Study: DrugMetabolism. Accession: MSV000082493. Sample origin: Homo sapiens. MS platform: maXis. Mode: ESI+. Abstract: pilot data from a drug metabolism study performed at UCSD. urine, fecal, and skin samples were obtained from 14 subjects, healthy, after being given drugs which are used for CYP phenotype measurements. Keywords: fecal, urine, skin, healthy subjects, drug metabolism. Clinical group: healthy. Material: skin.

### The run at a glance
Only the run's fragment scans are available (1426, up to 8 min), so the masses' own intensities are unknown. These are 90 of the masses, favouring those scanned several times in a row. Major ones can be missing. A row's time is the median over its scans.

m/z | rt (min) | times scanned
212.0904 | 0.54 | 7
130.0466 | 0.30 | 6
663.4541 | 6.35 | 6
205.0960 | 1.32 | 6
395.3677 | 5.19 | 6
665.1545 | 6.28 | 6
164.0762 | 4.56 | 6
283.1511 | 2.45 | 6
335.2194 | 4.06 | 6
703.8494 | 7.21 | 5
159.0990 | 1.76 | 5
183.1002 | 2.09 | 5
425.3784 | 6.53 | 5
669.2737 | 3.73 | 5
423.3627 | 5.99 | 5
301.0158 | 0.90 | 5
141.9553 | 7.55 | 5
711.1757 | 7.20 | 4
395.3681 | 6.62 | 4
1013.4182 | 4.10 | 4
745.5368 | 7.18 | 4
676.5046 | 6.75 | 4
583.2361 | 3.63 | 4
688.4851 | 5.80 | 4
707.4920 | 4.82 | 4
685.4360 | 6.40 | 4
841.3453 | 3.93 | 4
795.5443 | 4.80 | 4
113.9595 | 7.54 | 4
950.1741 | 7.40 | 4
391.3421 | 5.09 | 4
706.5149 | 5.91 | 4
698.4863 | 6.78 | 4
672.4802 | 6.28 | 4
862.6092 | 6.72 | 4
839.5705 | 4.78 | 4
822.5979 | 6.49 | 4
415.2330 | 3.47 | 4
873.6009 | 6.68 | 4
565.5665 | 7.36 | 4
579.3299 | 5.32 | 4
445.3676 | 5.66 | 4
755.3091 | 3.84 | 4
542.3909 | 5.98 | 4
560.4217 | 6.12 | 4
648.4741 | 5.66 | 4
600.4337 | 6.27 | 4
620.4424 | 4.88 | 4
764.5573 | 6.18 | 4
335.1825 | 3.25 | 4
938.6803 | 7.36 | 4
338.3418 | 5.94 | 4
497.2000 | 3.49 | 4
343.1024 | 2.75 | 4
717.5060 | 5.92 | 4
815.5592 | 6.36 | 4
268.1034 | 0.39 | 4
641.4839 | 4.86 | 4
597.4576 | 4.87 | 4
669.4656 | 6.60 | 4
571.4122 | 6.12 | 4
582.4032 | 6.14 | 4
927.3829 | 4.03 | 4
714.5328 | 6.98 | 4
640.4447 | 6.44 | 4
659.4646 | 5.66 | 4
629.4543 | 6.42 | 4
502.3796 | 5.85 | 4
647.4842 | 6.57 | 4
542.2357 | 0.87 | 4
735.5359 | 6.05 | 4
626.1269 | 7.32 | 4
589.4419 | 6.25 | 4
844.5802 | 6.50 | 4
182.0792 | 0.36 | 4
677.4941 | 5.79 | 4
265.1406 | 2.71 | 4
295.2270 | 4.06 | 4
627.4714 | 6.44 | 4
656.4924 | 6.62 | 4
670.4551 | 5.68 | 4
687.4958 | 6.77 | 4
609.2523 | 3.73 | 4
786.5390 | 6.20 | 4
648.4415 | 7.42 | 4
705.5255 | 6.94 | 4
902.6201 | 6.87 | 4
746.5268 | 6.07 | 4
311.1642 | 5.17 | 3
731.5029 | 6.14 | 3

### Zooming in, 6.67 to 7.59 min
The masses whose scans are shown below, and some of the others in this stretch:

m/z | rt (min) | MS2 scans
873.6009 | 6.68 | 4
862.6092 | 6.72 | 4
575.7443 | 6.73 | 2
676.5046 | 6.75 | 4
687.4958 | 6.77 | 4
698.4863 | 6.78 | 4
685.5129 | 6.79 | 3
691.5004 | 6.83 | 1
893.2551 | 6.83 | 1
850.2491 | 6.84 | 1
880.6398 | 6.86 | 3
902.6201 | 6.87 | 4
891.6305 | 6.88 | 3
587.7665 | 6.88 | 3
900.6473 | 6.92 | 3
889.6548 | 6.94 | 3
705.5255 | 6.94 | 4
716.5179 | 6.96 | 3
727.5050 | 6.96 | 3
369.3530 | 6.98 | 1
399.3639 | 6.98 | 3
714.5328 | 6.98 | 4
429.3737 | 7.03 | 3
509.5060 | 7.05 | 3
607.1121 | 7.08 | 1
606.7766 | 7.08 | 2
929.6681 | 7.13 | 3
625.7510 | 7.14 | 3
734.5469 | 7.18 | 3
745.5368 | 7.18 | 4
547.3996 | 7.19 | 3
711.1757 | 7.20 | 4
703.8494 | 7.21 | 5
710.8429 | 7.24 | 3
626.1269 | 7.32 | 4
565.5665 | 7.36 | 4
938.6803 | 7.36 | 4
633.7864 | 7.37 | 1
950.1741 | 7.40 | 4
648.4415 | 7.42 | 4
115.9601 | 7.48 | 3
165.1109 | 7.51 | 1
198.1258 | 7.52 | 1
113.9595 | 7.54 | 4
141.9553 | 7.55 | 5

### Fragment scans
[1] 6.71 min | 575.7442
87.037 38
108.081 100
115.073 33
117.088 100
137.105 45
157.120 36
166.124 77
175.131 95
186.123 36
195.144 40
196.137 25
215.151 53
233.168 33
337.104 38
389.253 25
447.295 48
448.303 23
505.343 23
Low-mass fragments fit 108.081 C7H10N+.

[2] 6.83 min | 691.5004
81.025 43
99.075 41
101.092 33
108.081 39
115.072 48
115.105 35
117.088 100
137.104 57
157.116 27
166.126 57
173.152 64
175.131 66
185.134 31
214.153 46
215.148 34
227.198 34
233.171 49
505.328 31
Low-mass fragments fit 108.081 C7H10N+.

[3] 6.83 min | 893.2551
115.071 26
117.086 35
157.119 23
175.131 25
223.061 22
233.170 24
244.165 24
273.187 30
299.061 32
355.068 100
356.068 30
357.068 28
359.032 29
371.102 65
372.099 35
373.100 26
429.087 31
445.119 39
Reads as siloxane background ion. This scan alone may not settle the call. (p = 0.93)

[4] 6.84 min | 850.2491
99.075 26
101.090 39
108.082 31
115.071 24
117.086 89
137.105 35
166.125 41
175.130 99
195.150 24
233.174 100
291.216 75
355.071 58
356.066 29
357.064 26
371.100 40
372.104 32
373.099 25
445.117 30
Reads as siloxane background ion. This scan alone may not settle the call. (p = 0.93)

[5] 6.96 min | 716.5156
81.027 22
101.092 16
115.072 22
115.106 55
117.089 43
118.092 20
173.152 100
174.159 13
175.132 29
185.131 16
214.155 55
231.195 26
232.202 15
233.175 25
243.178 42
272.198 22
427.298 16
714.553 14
Best ion formula, uncertain: C35H74NO13+. This spectrum alone may not be enough to confirm it. (p = 0.67).
Possible structures for C35H70O13 [M+NH4]+ (probability): 0.31 CCCCCCCCCCCCCOCCOCCOCCOCCOCCOCCOCCOCCOCCOCCOCC(=O)O; 0.69 none of these
Peaks: 117.089 C6H13O2+; 173.152 C10H21O2+; 175.132 C9H19O3+; 185.131 C14H17+; 231.195 C13H27O3+; 233.175 C12H25O4+

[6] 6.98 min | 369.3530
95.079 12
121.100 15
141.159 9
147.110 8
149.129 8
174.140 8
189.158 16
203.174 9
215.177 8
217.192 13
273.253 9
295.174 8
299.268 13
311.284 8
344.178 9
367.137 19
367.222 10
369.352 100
Ion formula C27H45+; adduct and structure open. This scan alone may not settle the call.

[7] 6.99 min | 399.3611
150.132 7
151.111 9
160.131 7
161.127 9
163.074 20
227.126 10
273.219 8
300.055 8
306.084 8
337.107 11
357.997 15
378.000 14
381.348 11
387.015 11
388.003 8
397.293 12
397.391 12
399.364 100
Best ion formula, uncertain: C28H47O+. This scan alone may not settle the call.

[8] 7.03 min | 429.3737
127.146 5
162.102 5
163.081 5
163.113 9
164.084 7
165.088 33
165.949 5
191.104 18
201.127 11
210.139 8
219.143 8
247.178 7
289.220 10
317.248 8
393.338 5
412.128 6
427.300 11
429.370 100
Best ion formula, uncertain: C29H49O2+.

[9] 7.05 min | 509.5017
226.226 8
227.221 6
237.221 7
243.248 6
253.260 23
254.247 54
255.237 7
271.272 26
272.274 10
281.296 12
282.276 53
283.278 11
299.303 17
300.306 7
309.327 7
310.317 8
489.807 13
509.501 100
Tentatively N-[2-(tetradecanoylamino)ethyl]hexadecanamide, CCCCCCCCCCCCCCCC(=O)NCCNC(=O)CCCCCCCCCCCCC or a related isomer (C32H64N2O2, [M+H]+). This scan alone may not settle the call. (p = 0.69).
Peaks: 237.221 C16H29O+; 253.260 C16H33N2+; 254.247 C16H32NO+; 271.272 C16H35N2O+; 281.296 C18H37N2+; 282.276 C18H36NO+; 299.303 C18H39N2O+; 309.327 C20H41N2+; 509.501 precursor

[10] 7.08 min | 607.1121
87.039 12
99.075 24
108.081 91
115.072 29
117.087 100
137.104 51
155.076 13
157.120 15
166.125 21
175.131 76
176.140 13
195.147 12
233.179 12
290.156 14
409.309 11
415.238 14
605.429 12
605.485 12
Low-mass fragments fit 108.081 C7H10N+.

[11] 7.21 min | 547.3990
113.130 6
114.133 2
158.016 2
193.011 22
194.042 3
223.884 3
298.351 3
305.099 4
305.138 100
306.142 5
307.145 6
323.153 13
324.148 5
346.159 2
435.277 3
Tentatively Tris(2-ethylhexyl)trimellitate, CCCCC(CC)COC(=O)c1ccc(C(=O)OCC(CC)CCCC)c(C(=O)OCC(CC)CCCC)c1 or a related isomer (C33H54O6, [M+H]+). (p = 0.58).
Possible structures for C33H54O6 [M+H]+ (probability): 0.35 Tris(2-ethylhexyl)trimellitate, CCCCC(CC)COC(=O)c1ccc(C(=O)OCC(CC)CCCC)c(C(=O)OCC(CC)CCCC)c1; 0.16 trioctyl benzene-1,2,4-tricarboxylate, CCCCCCCCOC(=O)c1ccc(C(=O)OCCCCCCCC)c(C(=O)OCCCCCCCC)c1; 0.13 tris(2-methylheptyl) benzene-1,2,4-tricarboxylate, CCCCCC(C)COC(=O)c1ccc(C(=O)OCC(C)CCCCC)c(C(=O)OCC(C)CCCCC)c1; 0.36 none of these
Peaks: 193.011 C9H5O5+; 305.138 C17H21O5+

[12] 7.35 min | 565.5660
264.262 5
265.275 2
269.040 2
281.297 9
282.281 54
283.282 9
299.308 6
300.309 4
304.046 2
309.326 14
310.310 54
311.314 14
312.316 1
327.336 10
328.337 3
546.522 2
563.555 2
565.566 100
Likely N-[2-(hexadecanoylamino)ethyl]octadecanamide, CCCCCCCCCCCCCCCCCC(=O)NCCNC(=O)CCCCCCCCCCCCCCC or a close isomer (C36H72N2O2, [M+H]+). (p = 0.72).
Peaks: 281.297 C18H37N2+; 282.281 C18H36NO+; 309.326 C20H41N2+; 310.310 C20H40NO+; 327.336 C20H43N2O+; 565.566 precursor

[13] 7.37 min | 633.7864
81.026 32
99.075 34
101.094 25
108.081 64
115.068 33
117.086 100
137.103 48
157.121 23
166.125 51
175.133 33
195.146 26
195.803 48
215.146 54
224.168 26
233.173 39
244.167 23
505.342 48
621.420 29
Low-mass fragments fit 108.081 C7H10N+.

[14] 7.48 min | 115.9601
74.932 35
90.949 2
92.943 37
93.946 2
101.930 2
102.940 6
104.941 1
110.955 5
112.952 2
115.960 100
Reads as inorganic or metal-containing ion. (p = 0.80)

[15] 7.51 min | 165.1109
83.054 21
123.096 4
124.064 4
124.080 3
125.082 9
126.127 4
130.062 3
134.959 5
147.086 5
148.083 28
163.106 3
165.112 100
Mass differences fit NH3 to 148.083. Low-mass fragments fit 126.127 C8H16N+.

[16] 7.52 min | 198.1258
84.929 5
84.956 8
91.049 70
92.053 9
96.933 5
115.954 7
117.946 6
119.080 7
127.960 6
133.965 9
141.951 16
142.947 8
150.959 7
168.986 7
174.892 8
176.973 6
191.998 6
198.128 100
Ion formula C14H16N+; adduct and structure open. This scan alone may not settle the call.

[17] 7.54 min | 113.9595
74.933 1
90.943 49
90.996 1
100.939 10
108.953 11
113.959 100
Reads as inorganic or metal-containing ion. (p = 0.80)

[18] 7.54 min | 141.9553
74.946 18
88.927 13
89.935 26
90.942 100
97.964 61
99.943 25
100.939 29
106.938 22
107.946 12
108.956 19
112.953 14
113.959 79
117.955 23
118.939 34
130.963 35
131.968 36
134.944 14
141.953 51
Reads as inorganic or metal-containing ion. (p = 0.80)

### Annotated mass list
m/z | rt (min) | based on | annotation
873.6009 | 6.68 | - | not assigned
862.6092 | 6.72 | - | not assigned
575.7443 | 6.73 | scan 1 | not assigned
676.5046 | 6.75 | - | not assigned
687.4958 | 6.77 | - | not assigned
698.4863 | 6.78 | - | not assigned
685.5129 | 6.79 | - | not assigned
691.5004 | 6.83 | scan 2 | not assigned
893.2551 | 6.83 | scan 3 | probably a siloxane background ion
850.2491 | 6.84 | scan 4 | probably a siloxane background ion
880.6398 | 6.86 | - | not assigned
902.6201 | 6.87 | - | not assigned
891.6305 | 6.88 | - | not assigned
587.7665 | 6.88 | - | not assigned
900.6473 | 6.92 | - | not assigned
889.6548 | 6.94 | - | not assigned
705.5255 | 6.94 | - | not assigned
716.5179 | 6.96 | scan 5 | tentatively C35H74NO13+
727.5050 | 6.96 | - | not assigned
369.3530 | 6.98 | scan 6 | probably C27H45+
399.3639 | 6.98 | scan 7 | tentatively C28H47O+
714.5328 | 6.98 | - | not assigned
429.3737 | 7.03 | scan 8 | tentatively C29H49O2+
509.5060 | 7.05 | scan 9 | tentatively N-[2-(tetradecanoylamino)ethyl]hexadecanamide or an isomer, C32H64N2O2 [M+H]+, usually a lab contaminant
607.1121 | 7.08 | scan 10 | not assigned
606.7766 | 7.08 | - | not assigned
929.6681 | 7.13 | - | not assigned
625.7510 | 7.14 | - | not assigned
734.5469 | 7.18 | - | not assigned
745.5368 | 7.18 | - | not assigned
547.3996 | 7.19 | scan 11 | tentatively Tris(2-ethylhexyl)trimellitate or an isomer, C33H54O6 [M+H]+, usually a lab contaminant
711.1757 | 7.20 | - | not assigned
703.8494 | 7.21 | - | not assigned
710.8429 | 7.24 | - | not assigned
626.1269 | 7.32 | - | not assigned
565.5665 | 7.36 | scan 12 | likely N-[2-(hexadecanoylamino)ethyl]octadecanamide or an isomer, C36H72N2O2 [M+H]+, usually a lab contaminant
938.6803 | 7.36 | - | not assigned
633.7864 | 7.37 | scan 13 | not assigned
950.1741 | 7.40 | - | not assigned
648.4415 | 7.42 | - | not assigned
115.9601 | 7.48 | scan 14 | probably an inorganic or metal-containing ion
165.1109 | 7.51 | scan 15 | not assigned
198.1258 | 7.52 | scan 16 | probably C14H16N+
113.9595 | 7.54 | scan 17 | probably an inorganic or metal-containing ion
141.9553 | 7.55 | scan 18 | probably an inorganic or metal-containing ion